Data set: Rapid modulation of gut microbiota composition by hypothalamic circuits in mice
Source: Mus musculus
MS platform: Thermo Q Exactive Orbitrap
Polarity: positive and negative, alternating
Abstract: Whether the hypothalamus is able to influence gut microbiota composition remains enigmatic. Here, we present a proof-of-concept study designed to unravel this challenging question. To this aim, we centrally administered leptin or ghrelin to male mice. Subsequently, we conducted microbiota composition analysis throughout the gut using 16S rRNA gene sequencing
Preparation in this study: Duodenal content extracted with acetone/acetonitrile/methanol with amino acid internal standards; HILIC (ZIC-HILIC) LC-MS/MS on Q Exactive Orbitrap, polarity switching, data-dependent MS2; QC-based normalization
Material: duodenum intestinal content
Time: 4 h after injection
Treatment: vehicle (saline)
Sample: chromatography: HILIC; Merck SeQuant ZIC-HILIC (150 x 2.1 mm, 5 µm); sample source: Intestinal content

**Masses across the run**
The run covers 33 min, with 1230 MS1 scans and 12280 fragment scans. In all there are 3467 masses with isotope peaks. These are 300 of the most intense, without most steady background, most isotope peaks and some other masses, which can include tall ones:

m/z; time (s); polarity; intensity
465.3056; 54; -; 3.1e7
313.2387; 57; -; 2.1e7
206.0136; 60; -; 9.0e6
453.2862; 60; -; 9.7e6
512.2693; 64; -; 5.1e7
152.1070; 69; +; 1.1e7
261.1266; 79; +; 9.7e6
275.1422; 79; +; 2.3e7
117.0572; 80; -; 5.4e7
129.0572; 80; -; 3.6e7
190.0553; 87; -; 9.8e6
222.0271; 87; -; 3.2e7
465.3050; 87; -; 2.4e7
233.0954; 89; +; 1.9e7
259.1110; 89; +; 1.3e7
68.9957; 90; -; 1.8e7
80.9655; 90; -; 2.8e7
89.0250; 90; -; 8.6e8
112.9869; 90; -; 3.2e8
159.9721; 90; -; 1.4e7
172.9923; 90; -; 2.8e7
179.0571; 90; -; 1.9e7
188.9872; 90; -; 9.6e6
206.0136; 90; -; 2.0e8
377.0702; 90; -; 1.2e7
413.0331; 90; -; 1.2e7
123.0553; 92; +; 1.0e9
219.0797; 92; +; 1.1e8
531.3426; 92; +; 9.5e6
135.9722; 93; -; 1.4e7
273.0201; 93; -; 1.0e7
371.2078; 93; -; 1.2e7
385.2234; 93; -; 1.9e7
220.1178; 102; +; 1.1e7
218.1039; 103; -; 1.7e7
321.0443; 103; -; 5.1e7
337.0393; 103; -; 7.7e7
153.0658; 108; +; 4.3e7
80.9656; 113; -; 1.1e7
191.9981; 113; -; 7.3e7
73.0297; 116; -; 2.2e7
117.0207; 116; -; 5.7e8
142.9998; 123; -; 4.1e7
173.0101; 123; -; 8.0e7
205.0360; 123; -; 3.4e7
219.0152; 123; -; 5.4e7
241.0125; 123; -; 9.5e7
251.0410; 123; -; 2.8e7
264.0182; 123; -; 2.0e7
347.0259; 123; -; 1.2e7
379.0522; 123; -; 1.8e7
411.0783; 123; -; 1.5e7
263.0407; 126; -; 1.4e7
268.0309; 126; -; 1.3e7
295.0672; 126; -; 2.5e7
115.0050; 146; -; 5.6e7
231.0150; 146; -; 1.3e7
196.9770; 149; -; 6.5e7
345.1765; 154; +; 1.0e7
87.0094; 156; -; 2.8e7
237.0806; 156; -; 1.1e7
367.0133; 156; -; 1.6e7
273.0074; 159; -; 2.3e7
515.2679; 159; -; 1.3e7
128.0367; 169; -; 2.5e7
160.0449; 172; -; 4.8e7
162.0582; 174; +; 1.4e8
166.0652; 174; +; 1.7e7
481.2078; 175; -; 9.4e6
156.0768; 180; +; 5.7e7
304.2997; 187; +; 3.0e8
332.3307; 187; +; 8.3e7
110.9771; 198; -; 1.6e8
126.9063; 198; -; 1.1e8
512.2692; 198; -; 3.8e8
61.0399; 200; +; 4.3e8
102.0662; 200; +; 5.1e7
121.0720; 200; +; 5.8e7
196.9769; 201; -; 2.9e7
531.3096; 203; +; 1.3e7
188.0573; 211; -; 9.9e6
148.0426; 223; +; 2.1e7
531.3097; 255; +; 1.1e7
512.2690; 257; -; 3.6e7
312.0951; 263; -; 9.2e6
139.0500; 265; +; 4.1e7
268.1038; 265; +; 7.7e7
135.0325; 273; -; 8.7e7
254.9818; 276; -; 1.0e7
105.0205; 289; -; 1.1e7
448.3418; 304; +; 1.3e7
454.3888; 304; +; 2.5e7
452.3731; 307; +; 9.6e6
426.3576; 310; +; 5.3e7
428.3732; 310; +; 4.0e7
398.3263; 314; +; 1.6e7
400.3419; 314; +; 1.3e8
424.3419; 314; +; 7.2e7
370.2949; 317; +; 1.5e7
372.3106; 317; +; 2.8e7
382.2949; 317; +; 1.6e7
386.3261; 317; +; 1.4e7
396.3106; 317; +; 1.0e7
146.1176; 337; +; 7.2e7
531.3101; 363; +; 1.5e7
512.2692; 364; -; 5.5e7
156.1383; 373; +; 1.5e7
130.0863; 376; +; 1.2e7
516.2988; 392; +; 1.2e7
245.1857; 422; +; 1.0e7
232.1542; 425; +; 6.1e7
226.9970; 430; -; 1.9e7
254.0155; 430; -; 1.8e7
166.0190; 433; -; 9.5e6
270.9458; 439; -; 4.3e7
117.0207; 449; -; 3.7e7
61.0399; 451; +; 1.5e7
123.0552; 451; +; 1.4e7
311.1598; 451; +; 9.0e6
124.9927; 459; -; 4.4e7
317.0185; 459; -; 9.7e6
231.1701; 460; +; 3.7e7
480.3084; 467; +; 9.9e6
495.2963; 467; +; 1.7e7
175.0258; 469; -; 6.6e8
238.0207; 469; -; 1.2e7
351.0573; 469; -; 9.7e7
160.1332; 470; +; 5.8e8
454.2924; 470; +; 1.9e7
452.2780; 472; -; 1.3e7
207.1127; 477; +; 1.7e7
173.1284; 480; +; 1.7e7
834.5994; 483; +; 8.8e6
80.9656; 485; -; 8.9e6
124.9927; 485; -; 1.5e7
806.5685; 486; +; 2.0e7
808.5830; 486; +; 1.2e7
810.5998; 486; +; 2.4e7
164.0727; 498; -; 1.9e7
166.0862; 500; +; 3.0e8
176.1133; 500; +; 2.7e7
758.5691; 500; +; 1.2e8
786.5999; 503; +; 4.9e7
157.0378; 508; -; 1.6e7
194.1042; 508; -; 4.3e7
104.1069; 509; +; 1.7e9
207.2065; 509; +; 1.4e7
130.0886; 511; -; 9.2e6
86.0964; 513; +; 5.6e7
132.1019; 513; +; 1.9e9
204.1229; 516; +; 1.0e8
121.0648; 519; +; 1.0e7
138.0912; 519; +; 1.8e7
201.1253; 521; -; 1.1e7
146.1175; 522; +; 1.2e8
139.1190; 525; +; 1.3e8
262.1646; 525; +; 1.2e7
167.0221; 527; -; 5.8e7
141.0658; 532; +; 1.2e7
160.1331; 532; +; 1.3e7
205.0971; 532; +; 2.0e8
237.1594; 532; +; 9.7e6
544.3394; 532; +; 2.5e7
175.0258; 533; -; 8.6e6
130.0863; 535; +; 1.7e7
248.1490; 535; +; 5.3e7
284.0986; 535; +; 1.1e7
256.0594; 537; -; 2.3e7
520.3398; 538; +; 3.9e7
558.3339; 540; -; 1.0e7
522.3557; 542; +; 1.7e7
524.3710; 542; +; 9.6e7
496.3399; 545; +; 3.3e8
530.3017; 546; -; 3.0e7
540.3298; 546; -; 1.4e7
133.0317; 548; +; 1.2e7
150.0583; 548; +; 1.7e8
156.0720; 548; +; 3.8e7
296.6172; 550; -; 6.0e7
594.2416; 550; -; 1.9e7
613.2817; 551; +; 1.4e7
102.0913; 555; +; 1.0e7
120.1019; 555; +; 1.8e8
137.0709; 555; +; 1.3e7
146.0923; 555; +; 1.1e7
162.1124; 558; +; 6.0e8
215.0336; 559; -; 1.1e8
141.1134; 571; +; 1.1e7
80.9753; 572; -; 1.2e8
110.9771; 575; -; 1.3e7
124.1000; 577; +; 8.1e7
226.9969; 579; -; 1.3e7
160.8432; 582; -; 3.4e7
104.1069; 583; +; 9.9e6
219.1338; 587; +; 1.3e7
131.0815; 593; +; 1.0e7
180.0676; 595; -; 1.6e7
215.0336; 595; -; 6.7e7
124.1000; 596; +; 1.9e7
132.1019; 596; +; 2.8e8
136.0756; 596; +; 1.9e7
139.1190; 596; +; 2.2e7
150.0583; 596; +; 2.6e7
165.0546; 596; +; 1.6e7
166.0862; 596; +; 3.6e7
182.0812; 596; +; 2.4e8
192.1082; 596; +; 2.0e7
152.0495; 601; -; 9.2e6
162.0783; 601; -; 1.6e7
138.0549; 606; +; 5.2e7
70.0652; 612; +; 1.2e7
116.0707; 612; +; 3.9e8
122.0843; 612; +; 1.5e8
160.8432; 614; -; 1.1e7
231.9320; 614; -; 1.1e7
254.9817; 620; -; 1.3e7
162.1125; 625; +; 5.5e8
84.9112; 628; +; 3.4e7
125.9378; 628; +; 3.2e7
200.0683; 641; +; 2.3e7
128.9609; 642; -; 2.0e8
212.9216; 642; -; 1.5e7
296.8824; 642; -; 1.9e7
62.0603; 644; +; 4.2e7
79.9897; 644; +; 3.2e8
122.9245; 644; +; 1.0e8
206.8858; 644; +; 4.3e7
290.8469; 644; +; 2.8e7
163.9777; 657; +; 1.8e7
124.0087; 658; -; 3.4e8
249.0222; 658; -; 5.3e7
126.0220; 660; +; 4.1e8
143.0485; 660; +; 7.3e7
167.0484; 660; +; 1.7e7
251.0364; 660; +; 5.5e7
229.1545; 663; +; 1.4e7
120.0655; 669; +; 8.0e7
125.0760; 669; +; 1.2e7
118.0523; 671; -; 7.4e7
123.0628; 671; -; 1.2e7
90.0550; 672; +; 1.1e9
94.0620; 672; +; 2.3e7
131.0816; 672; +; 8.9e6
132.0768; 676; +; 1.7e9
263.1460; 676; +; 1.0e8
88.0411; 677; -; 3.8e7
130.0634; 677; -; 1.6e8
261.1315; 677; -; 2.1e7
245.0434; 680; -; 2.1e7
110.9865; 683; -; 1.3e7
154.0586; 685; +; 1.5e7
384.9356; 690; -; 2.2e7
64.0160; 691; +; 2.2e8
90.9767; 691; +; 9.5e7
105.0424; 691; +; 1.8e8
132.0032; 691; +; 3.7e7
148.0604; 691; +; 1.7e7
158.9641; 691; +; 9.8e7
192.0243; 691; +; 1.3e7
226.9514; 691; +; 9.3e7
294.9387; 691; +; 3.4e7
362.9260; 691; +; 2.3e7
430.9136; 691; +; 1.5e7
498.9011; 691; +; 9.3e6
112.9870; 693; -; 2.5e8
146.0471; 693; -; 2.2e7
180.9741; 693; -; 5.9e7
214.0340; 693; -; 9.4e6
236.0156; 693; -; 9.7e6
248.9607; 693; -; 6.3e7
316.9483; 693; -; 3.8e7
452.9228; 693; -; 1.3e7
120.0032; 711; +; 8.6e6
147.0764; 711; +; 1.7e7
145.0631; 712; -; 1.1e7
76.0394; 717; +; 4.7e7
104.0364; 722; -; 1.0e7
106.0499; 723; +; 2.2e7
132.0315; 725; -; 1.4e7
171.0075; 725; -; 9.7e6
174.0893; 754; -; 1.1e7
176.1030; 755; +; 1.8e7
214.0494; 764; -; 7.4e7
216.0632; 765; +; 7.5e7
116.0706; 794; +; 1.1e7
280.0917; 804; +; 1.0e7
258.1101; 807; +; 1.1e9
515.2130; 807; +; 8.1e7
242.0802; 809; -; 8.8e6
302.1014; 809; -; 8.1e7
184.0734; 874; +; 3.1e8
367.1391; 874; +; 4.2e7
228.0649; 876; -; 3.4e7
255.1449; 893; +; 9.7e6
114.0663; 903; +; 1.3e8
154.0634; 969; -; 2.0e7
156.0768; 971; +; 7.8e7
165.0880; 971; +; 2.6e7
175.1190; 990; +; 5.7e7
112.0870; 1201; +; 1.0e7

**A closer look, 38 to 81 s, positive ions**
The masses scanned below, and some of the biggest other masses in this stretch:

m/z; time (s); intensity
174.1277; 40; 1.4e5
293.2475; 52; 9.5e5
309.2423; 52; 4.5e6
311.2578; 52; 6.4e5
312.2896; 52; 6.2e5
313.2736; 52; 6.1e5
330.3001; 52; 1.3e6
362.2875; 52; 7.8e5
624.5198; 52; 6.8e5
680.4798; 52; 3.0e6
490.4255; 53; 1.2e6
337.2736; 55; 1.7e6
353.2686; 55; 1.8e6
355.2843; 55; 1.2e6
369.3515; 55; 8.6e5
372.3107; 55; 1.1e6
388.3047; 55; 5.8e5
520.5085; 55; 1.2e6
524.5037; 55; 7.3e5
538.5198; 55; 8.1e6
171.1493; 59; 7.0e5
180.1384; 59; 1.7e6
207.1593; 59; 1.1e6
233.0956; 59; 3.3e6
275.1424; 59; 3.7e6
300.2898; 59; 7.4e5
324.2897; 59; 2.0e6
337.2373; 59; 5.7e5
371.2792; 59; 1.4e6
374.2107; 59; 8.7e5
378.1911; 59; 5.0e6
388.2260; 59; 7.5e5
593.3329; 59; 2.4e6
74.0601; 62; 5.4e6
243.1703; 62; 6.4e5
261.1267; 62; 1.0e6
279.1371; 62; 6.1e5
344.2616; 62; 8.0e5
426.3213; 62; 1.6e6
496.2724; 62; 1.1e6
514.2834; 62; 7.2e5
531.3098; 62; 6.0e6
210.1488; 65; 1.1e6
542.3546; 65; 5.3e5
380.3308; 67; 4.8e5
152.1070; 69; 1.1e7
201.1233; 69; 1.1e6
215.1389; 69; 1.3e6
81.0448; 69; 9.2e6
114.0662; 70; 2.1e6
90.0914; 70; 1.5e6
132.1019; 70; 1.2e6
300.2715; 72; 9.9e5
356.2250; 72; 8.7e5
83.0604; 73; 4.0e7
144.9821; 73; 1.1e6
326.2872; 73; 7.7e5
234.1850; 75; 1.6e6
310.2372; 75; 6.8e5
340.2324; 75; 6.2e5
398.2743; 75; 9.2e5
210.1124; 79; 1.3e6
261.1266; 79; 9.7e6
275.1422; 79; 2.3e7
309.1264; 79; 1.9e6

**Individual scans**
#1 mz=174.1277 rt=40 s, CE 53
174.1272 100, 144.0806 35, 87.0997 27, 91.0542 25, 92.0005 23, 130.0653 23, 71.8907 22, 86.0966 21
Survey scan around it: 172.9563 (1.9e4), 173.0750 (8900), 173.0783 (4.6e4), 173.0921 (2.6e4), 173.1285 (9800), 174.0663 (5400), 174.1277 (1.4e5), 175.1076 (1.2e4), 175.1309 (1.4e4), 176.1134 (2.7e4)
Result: The ion is C12H16N+. Estimated probability 0.98.
Assigned peaks:
174.1272 C12H16N+ (precursor)
144.0806 C10H10N+ loss of C2H6
130.0653 C9H8N+ loss of C3H8
91.0542 C7H7+ loss of C5H9N
86.0966 C5H12N+ loss of C7H4

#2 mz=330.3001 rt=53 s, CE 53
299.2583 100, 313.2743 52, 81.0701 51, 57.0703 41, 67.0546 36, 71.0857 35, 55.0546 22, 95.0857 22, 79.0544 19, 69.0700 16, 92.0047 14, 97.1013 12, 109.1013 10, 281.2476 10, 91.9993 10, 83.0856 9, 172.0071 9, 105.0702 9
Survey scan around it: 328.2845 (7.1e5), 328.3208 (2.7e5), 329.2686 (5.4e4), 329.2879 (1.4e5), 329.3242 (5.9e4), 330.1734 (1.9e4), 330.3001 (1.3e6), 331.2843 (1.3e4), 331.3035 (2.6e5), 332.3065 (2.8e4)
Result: The ion is C19H40NO3+. Estimated probability 1.00.
Assigned peaks:
313.2743 C19H37O3+ loss of NH3
299.2583 C18H35O3+ loss of CH5N
281.2476 C18H33O2+
109.1013 C8H13+
105.0702 C8H9+
97.1013 C7H13+
95.0857 C7H11+
83.0856 C6H11+
81.0701 C6H9+
79.0544 C6H7+
71.0857 C5H11+
69.0700 C5H9+
67.0546 C5H7+
57.0703 C4H9+
55.0546 C4H7+

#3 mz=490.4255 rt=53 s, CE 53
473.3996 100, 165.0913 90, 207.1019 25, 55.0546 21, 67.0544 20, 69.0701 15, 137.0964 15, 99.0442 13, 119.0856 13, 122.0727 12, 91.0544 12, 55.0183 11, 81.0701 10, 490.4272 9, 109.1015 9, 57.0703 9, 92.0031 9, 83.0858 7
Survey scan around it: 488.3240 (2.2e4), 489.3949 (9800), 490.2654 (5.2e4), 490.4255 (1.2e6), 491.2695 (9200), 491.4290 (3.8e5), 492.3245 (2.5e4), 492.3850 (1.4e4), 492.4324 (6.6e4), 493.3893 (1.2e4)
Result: alpha-TOCHOPHERYL ACETATE, CC(=O)Oc1c(C)c(C)c2c(c1C)CCC(C)(CCCC(C)CCCC(C)CCCC(C)C)O2 or a close isomer (C31H52O3, [M+NH4]+). Estimated probability 0.92.
Assigned peaks:
490.4272 C31H56NO3+ (precursor)
473.3996 C31H53O3+ loss of NH3
207.1019 C12H15O3+
165.0913 C10H13O2+
137.0964 C9H13O+
122.0727 C8H10O+•
119.0856 C9H11+
109.1015 C8H13+
99.0442 C5H7O2+
91.0544 C7H7+
83.0858 C6H11+
81.0701 C6H9+
69.0701 C5H9+
67.0544 C5H7+
57.0703 C4H9+
55.0546 C4H7+
55.0183 C3H3O+
Possible structures for C31H52O3 [M+NH4]+ (probability):
0.19 alpha-TOCHOPHERYL ACETATE, CC(=O)Oc1c(C)c(C)c2c(c1C)CCC(C)(CCCC(C)CCCC(C)CCCC(C)C)O2
0.09 CCCCCCCCCCCCCCCCC1(C)CCc2c(C)c(OC(C)=O)c(C)c(C)c2O1
0.06 CC(=O)Oc1c(C)c(C)c2c(c1C)C(C)C(C)(CCCC(C)CCCC(C)CCCC(C)C)O2
0.05 C=C(CCCC(C)CCCC(C)CCCC(C)C)CCc1c(C)c(OC(C)=O)c(C)c(C)c1O
0.05 CC(=O)Oc1c(C)c(C)c2c(c1C)CCC(C)(CCCCC(C)CCCC(C)CCC(C)C)O2
0.56 other

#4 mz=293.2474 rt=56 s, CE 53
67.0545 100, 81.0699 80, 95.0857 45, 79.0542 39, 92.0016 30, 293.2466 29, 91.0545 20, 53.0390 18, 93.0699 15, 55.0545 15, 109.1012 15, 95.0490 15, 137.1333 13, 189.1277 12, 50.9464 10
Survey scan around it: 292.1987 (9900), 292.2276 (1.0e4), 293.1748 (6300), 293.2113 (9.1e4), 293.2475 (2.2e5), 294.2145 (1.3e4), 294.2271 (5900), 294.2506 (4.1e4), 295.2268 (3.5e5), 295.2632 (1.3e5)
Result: The ion is C19H33O2+. Estimated probability 1.00. Likely class: Fatty Acyls.
Assigned peaks:
293.2466 C19H33O2+ (precursor)
137.1333 C10H17+
109.1012 C8H13+
95.0857 C7H11+
95.0490 C6H7O+
93.0699 C7H9+
91.0545 C7H7+
81.0699 C6H9+
79.0542 C6H7+
67.0545 C5H7+
55.0545 C4H7+
53.0390 C4H5+

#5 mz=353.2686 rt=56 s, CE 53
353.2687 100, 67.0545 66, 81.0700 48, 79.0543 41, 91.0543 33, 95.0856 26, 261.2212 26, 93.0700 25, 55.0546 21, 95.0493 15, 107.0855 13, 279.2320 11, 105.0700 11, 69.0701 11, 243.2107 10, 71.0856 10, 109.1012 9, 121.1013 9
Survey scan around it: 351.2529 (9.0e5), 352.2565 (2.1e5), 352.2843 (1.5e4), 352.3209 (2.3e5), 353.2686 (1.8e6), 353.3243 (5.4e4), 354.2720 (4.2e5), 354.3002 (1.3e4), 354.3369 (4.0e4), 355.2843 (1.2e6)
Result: The ion is C21H37O4+. Estimated probability 1.00.
Assigned peaks:
353.2687 C21H37O4+ (precursor)
279.2320 C18H31O2+ loss of C3H6O2
261.2212 C18H29O+ loss of C3H8O3
243.2107 C18H27+
121.1013 C9H13+
109.1012 C8H13+
107.0855 C8H11+
105.0700 C8H9+
95.0856 C7H11+
95.0493 C6H7O+
93.0700 C7H9+
91.0543 C7H7+
81.0700 C6H9+
79.0543 C6H7+
71.0856 C5H11+
69.0701 C5H9+
67.0545 C5H7+
55.0546 C4H7+

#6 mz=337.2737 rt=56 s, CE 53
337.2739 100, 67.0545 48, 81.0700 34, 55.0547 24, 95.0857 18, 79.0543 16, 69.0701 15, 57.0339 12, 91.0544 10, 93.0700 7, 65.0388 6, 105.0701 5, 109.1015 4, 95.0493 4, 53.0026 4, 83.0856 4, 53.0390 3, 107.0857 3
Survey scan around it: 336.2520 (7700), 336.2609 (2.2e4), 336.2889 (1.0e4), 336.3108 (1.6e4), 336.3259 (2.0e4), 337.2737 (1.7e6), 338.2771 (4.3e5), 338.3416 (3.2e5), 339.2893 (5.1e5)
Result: The ion is C21H37O3+. Estimated probability 1.00.
Assigned peaks:
337.2739 C21H37O3+ (precursor)
109.1015 C8H13+
107.0857 C8H11+
105.0701 C8H9+
95.0857 C7H11+
95.0493 C6H7O+
93.0700 C7H9+
91.0544 C7H7+
83.0856 C6H11+
81.0700 C6H9+
79.0543 C6H7+
69.0701 C5H9+
67.0545 C5H7+
65.0388 C5H5+
57.0339 C3H5O+
55.0547 C4H7+
53.0390 C4H5+
53.0026 C3HO+

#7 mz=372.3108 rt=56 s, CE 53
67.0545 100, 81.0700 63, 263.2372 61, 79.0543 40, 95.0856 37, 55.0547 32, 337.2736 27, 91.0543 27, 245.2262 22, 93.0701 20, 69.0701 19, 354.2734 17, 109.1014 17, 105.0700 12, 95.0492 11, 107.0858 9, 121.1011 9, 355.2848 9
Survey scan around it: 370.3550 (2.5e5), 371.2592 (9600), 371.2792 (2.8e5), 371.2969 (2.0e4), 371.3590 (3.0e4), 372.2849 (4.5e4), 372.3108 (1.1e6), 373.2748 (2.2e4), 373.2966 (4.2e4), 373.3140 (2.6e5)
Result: Tentatively the lipid MG 18:2 (C21H38O4, [M+NH4]+). Estimated probability 0.51.
Assigned peaks:
355.2848 C21H39O4+ loss of NH3
337.2736 C21H37O3+ loss of H2O + NH3
263.2372 C18H31O+
245.2262 C18H29+
121.1011 C9H13+
109.1014 C8H13+
107.0858 C8H11+
105.0700 C8H9+
95.0856 C7H11+
95.0492 C6H7O+
93.0701 C7H9+
91.0543 C7H7+
81.0700 C6H9+
79.0543 C6H7+
69.0701 C5H9+
67.0545 C5H7+
55.0547 C4H7+

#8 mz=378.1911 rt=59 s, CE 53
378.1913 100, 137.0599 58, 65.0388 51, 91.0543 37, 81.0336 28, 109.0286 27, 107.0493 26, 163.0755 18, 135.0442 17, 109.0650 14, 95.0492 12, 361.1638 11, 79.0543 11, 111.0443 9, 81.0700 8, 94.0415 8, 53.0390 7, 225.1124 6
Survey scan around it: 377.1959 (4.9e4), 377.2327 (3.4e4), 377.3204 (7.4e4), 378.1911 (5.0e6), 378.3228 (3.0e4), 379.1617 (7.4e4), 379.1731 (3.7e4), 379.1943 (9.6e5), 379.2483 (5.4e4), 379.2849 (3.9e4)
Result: The ion is C20H28NO6+. Estimated probability 1.00.
Assigned peaks:
378.1913 C20H28NO6+ (precursor)
225.1124 C12H17O4+
163.0755 C10H11O2+
137.0599 C8H9O2+
135.0442 C8H7O2+
111.0443 C6H7O2+
109.0650 C7H9O+
109.0286 C6H5O2+
107.0493 C7H7O+
95.0492 C6H7O+
94.0415 C6H6O+•
91.0543 C7H7+
81.0700 C6H9+
81.0336 C5H5O+
79.0543 C6H7+
65.0388 C5H5+
53.0390 C4H5+

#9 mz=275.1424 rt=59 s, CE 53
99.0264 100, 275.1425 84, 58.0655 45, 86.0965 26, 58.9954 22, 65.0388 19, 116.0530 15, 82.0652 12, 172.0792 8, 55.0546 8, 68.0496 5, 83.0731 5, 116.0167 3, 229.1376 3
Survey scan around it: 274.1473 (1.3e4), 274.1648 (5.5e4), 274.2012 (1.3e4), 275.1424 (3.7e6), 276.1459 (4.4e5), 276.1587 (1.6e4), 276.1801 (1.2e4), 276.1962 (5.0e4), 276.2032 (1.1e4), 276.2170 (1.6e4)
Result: Ion C12H23N2O3S+, likely [M+H]+ of C12H22N2O3S; structure open. Estimated probability 0.87.
Assigned peaks:
275.1425 C12H23N2O3S+ (precursor)
172.0792 C8H14NOS+
116.0530 C5H10NS+
99.0264 C5H7S+
86.0965 C5H12N+
82.0652 C5H8N+
68.0496 C4H6N+
65.0388 C5H5+
58.9954 C2H3S+
58.0655 C3H8N+
55.0546 C4H7+
Possible structures for C12H22N2O3S [M+H]+ (probability):
0.12 CCC(C)C(NC(=O)C1CSC(C)(C)N1)C(=O)O (in silico)
0.06 CC(C)CC(NC(=O)C1CSC(C)(C)N1)C(=O)O (in silico)
0.82 other

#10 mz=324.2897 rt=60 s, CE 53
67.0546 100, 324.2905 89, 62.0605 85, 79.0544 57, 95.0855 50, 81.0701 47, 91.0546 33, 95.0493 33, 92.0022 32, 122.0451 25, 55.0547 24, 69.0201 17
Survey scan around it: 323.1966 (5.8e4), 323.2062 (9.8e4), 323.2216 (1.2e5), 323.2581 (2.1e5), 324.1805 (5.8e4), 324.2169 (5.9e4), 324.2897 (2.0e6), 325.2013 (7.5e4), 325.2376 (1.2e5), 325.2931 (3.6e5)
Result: Level 3: NAE 18:2 | C20H37NO2 | [M+H]+.
Assigned peaks:
324.2905 C20H38NO2+ (precursor)
95.0855 C7H11+
95.0493 C6H7O+
91.0546 C7H7+
81.0701 C6H9+
79.0544 C6H7+
67.0546 C5H7+
62.0605 C2H8NO+
55.0547 C4H7+

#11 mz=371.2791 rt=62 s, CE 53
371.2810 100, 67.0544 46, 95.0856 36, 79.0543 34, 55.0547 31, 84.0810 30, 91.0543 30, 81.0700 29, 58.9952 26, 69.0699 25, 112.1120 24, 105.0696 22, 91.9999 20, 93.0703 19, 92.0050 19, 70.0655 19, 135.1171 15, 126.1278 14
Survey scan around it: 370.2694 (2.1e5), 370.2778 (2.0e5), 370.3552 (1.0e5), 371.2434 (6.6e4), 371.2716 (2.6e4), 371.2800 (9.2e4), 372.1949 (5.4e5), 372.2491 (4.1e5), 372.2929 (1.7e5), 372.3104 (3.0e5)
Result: By mass alone: 135.1171 C10H15+, 126.1278 C8H16N+, 112.1120 C7H14N+, 105.0696 C8H9+, 95.0856 C7H11+, 93.0703 C7H9+, 91.0543 C7H7+, 84.0810 C5H10N+, 81.0700 C6H9+, 79.0543 C6H7+, 70.0655 C4H8N+, 69.0699 C5H9+, 67.0544 C5H7+, 55.0547 C4H7+. Often a marker: 91.0543 (benzyl or tropylium), 84.0810 (lysine or pipecolate immonium), 70.0655 (proline immonium); isomers are possible. The spectrum may be mixed.

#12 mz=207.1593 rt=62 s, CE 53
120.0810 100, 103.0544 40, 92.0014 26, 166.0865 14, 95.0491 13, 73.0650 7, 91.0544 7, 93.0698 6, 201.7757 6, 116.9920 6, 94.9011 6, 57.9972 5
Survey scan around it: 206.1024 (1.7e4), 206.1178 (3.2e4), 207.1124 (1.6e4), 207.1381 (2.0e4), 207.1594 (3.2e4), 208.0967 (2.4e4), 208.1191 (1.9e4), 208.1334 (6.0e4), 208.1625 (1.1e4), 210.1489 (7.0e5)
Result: By mass alone: 120.0810 C8H10N+, 73.0650 C4H9O+. Often a marker: 120.0810 (phenylalanine immonium); isomers are possible. The spectrum may be mixed.

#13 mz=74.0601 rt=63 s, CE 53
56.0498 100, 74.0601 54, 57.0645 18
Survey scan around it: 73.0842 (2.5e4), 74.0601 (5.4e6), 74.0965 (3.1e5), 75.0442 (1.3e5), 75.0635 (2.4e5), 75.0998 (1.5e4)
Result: Ion C3H8NO+, likely [M+H]+ of C3H7NO; structure open. Estimated probability 0.83.
Assigned peaks:
74.0601 C3H8NO+ (precursor)
56.0498 C3H6N+ loss of H2O

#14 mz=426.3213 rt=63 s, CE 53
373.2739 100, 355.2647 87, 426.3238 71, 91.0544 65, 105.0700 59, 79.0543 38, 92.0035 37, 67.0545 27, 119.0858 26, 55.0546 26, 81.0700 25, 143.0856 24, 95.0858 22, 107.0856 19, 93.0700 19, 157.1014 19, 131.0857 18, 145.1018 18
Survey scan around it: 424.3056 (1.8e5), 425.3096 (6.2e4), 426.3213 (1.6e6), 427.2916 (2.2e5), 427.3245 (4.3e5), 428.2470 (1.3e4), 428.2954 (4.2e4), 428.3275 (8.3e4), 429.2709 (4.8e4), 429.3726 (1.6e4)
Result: [M+NH4]+ of C24H40O5; probably cholic acid, CC(CCC(=O)O)C1CCC2C3C(O)CC4CC(O)CCC4(C)C3CC(O)C12C or a near isomer. Estimated probability 0.81. Likely class: Steroids and steroid derivatives.
Assigned peaks:
426.3238 C24H44NO5+ (precursor)
373.2739 C24H37O3+ loss of 2 H2O + NH3
157.1014 C12H13+
145.1018 C11H13+
143.0856 C11H11+
131.0857 C10H11+
119.0858 C9H11+
107.0856 C8H11+
105.0700 C8H9+
95.0858 C7H11+
93.0700 C7H9+
91.0544 C7H7+
81.0700 C6H9+
79.0543 C6H7+
67.0545 C5H7+
55.0546 C4H7+
Possible structures for C24H40O5 [M+NH4]+ (probability):
0.09 cholic acid, CC(CCC(=O)O)C1CCC2C3C(O)CC4CC(O)CCC4(C)C3CC(O)C12C
0.05 avicholic acid, CC(CCC(=O)O)C1C(O)CC2C3C(O)CC4CC(O)CCC4(C)C3CCC21C
0.04 6a,12a-Dihydroxylithocholic acid, CC(CCC(=O)O)C1CCC2C3CC(O)C4CC(O)CCC4(C)C3CC(O)C12C
0.82 other

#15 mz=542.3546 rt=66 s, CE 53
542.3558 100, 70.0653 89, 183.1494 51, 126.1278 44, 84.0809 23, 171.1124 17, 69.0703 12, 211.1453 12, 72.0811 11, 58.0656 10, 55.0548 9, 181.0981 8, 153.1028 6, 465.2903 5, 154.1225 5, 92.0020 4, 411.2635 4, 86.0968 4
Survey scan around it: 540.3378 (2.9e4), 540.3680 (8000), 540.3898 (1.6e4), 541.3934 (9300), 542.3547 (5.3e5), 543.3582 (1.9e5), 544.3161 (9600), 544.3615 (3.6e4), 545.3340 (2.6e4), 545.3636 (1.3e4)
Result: Ion C26H48N5O7+, likely [M+H]+ of C26H47N5O7; structure open. Estimated probability 0.75.
Assigned peaks:
542.3558 C26H48N5O7+ (precursor)
211.1453 C11H19N2O2+
183.1494 C10H19N2O+
181.0981 C9H13N2O2+
171.1124 C8H15N2O2+
154.1225 C9H16NO+
153.1028 C8H13N2O+
126.1278 C8H16N+
86.0968 C5H12N+
84.0809 C5H10N+
72.0811 C4H10N+
70.0653 C4H8N+
69.0703 C5H9+
58.0656 C3H8N+
55.0548 C4H7+

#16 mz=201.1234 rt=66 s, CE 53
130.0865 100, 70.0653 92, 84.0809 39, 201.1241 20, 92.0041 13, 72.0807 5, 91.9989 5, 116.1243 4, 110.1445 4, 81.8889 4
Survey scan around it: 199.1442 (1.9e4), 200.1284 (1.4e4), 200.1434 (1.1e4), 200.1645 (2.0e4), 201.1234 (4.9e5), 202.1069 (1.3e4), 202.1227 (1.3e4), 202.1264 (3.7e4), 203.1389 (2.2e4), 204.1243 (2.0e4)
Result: Ion C9H17N2O3+, likely [M+H]+ of C9H16N2O3; structure open. Estimated probability 0.90. Likely class: Carboxylic acids and derivatives.
Assigned peaks:
201.1241 C9H17N2O3+ (precursor)
130.0865 C6H12NO2+ loss of C3H5NO
84.0809 C5H10N+
72.0807 C4H10N+
70.0653 C4H8N+

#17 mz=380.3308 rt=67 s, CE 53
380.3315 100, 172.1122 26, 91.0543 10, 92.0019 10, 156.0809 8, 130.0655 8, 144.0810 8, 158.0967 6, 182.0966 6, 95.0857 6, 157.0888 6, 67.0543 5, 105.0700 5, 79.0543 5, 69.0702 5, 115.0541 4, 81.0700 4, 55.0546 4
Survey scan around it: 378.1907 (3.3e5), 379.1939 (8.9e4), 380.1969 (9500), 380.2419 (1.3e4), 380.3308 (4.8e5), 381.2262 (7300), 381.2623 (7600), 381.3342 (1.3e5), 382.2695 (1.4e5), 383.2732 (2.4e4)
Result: By mass alone: 172.1122 C12H14N+, 158.0967 C11H12N+, 156.0809 C11H10N+, 144.0810 C10H10N+, 130.0655 C9H8N+, 115.0541 C9H7+, 105.0700 C8H9+, 95.0857 C7H11+, 91.0543 C7H7+, 81.0700 C6H9+, 79.0543 C6H7+, 69.0702 C5H9+, 67.0543 C5H7+, 55.0546 C4H7+. Often a marker: 130.0655 (indole methylene), 91.0543 (benzyl or tropylium); isomers are possible.

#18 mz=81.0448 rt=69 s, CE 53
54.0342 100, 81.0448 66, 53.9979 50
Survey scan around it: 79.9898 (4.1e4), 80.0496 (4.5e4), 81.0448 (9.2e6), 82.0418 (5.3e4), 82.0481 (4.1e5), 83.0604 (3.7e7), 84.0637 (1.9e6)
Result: Ion C4H5N2+, likely [M+H]+ of C4H4N2; structure open. Estimated probability 0.88.
Assigned peaks:
81.0448 C4H5N2+ (precursor)
54.0342 C3H4N+ loss of HCN
Possible structures for C4H4N2 [M+H]+ (probability):
0.29 Pyrimidine, c1cncnc1
0.07 Pyridazine, c1ccnnc1
0.07 Pyrazine, c1cnccn1
0.57 other

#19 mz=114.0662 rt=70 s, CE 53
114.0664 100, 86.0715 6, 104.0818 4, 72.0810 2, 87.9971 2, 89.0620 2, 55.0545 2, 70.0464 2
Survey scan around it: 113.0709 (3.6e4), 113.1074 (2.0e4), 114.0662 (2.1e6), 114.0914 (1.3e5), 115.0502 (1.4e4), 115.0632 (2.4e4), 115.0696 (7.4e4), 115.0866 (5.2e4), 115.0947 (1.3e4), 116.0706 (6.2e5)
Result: [M+H]+ of C4H7N3O; a weak lead is Creatinine, CN1CC(=O)NC1=N or something close to it.

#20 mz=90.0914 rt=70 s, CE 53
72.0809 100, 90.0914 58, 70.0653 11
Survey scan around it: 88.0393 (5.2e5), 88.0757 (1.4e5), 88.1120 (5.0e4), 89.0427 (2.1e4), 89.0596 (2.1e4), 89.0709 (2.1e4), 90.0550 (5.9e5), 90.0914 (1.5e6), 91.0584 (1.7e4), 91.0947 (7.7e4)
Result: [M+H]+ of C4H11NO, probably Dimethylethanolamine, CN(C)CCO. Estimated probability 0.77. Likely class: Organonitrogen compounds.
Assigned peaks:
90.0914 C4H12NO+ (precursor)
72.0809 C4H10N+ loss of H2O
Possible structures for C4H11NO [M+H]+ (probability):
0.77 Dimethylethanolamine, CN(C)CCO
0.23 other

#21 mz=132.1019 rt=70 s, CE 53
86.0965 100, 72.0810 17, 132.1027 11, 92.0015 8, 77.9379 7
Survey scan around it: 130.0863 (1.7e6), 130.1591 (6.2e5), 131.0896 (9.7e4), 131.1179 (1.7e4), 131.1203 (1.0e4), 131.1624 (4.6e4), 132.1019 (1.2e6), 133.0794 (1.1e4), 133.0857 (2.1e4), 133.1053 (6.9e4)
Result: Ion C6H14NO2+, likely [M+H]+ of C6H13NO2; structure open. Estimated probability 0.77. Likely class: Carboxylic acids and derivatives.
Assigned peaks:
132.1027 C6H14NO2+ (precursor)
86.0965 C5H12N+ loss of CH2O2
72.0810 C4H10N+ loss of C2H4O2
Possible structures for C6H13NO2 [M+H]+ (probability):
0.11 Leucine, CC(C)CC(N)C(=O)O
0.05 Isoleucine, CCC(C)C(N)C(=O)O
0.84 other

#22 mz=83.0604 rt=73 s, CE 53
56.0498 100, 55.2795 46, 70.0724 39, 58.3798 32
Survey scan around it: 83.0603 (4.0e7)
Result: The ion is C4H7N2+. This scan alone may not settle the call. Much of the strong signal is not assigned to this ion.

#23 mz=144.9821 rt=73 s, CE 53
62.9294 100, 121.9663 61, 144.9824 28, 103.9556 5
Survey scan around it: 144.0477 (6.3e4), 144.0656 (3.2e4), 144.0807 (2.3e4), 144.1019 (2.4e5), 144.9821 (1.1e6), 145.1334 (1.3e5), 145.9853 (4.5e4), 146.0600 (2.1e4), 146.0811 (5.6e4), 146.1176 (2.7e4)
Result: Likely inorganic or metal-containing ion. Estimated probability 0.80.

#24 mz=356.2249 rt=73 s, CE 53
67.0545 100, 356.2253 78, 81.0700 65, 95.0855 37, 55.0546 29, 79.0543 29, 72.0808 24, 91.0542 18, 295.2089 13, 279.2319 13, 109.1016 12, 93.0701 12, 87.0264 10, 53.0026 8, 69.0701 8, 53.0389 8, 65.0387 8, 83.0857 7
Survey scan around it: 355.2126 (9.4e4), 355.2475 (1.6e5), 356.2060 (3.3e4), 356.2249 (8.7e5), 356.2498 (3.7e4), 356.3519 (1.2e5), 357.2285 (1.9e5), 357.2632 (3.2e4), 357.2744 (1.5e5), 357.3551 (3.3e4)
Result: Ion formula probably C19H34NO3S+. Estimated probability 0.55.
Assigned peaks:
356.2253 C19H34NO3S+ (precursor)
295.2089 C18H31OS+ loss of CH3NO2
279.2319 C18H31O2+ loss of CH3NOS
109.1016 C8H13+
95.0855 C7H11+
93.0701 C7H9+
91.0542 C7H7+
87.0264 C4H7S+
83.0857 C6H11+
81.0700 C6H9+
79.0543 C6H7+
72.0808 C4H10N+
69.0701 C5H9+
67.0545 C5H7+
65.0387 C5H5+
55.0546 C4H7+
53.0389 C4H5+
53.0026 C3HO+

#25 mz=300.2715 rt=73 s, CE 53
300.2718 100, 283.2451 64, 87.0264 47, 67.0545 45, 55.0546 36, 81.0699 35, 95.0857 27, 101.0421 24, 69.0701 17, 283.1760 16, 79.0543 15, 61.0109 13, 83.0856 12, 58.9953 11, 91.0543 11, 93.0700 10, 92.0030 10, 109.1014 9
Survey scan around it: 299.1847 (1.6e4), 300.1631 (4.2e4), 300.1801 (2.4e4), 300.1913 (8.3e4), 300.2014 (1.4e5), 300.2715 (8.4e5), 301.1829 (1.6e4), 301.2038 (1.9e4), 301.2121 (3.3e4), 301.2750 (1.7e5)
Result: Ion C18H38NS+, likely [M+H]+ of C18H37NS; structure open. Estimated probability 0.88.
Assigned peaks:
300.2718 C18H38NS+ (precursor)
283.2451 C18H35S+ loss of NH3
109.1014 C8H13+
101.0421 C5H9S+
95.0857 C7H11+
93.0700 C7H9+
87.0264 C4H7S+
83.0856 C6H11+
81.0699 C6H9+
79.0543 C6H7+
69.0701 C5H9+
67.0545 C5H7+
61.0109 C2H5S+
58.9953 C2H3S+
55.0546 C4H7+

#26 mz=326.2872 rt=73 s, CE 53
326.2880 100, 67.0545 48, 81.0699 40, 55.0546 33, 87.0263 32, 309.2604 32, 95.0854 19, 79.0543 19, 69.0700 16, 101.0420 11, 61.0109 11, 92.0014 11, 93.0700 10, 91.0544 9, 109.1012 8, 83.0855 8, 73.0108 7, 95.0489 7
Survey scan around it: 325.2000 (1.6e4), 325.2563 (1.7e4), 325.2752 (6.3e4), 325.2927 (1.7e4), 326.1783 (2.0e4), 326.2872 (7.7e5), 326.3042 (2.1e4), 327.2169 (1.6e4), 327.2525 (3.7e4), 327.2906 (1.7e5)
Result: The ion is C20H40NS+. Estimated probability 0.98.
Assigned peaks:
326.2880 C20H40NS+ (precursor)
109.1012 C8H13+
101.0420 C5H9S+
95.0854 C7H11+
93.0700 C7H9+
91.0544 C7H7+
87.0263 C4H7S+
83.0855 C6H11+
81.0699 C6H9+
79.0543 C6H7+
73.0108 C3H5S+
69.0700 C5H9+
67.0545 C5H7+
61.0109 C2H5S+
55.0546 C4H7+

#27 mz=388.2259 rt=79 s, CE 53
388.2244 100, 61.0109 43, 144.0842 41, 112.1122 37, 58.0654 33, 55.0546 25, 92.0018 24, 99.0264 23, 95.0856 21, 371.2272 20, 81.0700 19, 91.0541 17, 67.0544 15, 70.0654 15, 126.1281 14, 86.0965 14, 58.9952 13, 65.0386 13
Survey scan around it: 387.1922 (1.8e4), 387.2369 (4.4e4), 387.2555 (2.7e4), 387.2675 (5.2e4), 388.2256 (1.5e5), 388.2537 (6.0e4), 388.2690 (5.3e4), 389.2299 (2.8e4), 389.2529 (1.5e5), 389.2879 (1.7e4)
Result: Ranked ion formulas (unconfirmed): C18H34N3O4S+, score 0.18. By mass alone: 126.1281 C8H16N+, 112.1122 C7H14N+, 95.0856 C7H11+, 91.0541 C7H7+, 86.0965 C5H12N+, 81.0700 C6H9+, 70.0654 C4H8N+, 67.0544 C5H7+, 65.0386 C5H5+, 58.0654 C3H8N+, 55.0546 C4H7+. Often a marker: 91.0541 (benzyl or tropylium), 86.0965 (leucine or isoleucine immonium), 70.0654 (proline immonium); isomers are possible.

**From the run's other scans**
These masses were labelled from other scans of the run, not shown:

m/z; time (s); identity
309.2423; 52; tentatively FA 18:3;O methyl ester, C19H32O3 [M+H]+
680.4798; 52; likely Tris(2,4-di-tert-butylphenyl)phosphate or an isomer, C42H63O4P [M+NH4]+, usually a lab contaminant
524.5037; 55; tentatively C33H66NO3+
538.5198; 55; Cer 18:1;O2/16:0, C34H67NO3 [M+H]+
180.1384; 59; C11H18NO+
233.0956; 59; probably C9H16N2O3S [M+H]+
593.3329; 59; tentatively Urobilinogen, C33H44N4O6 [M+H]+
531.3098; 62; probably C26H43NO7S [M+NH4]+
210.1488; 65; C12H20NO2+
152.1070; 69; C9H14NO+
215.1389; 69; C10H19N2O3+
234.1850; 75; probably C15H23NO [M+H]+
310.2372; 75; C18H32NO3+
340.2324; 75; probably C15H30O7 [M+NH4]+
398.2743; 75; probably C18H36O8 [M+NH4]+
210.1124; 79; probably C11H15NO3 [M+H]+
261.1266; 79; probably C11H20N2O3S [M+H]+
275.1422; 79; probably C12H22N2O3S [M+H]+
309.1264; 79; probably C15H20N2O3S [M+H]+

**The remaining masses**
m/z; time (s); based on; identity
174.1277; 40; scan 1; C12H16N+
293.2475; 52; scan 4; C19H33O2+
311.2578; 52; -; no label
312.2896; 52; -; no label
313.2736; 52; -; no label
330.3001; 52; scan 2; C19H40NO3+
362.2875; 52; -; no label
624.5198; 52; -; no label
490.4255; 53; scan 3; alpha-TOCHOPHERYL ACETATE or an isomer, C31H52O3 [M+NH4]+
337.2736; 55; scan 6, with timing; probably [M+H-H2O]+ of the molecule that gives 372.3107 (tentatively MG 18:2)
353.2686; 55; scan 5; C21H37O4+
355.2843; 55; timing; probably [M+H]+ of the molecule that gives 372.3107 (tentatively MG 18:2)
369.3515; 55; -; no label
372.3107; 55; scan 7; tentatively MG 18:2, C21H38O4 [M+NH4]+
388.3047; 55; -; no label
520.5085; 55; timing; probably [M+H-H2O]+ of the molecule that gives 538.5198 (Cer 18:1;O2/16:0)
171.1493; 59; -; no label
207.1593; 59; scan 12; no label
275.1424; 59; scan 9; probably C12H22N2O3S [M+H]+
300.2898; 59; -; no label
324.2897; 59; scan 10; NAE 18:2, C20H37NO2 [M+H]+
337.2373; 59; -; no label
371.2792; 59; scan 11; no label
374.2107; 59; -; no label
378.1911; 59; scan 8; C20H28NO6+
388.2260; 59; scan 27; no label
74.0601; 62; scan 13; probably C3H7NO [M+H]+
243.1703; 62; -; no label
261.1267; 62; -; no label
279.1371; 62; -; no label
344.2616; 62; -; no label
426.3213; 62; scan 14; likely cholic acid or an isomer, C24H40O5 [M+NH4]+
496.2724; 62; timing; probably [M+H-H2O]+ of the molecule that gives 531.3098 (C26H43NO7S)
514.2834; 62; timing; probably [M+H]+ of the molecule that gives 531.3098 (C26H43NO7S)
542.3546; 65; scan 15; probably C26H47N5O7 [M+H]+
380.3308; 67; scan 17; no label
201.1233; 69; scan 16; probably C9H16N2O3 [M+H]+
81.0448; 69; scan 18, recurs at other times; probably C4H4N2 [M+H]+ (perhaps background, or a peak's tail)
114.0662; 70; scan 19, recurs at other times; tentatively Creatinine or an isomer, C4H7N3O [M+H]+ (perhaps background, or a peak's tail)
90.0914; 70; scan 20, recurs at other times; likely Dimethylethanolamine, C4H11NO [M+H]+ (perhaps background, or a peak's tail)
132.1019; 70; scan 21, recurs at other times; probably C6H13NO2 [M+H]+ (perhaps background, or a peak's tail)
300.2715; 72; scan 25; probably C18H37NS [M+H]+
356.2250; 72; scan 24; tentatively C19H34NO3S+
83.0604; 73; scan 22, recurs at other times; probably C4H7N2+ (the spectrum may be mixed) (perhaps background, or a peak's tail)
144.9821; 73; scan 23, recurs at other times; probably an inorganic or metal-containing ion (perhaps background, or a peak's tail)
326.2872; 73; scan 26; C20H40NS+

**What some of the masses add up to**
- At 55 s, 2 masses probably come from one molecule, Cer 18:1;O2/16:0 (C34H67NO3): 538.5198 [M+H]+ and 520.5085 [M+H-H2O]+.
- At 55 s, 3 masses probably come from one molecule, tentatively MG 18:2 (C21H38O4): 372.3107 [M+NH4]+, 355.2843 [M+H]+ and 337.2736 [M+H-H2O]+.
- At 62 s, 3 masses probably come from one molecule, C26H43NO7S: 531.3098 [M+NH4]+, 514.2834 [M+H]+ and 496.2724 [M+H-H2O]+.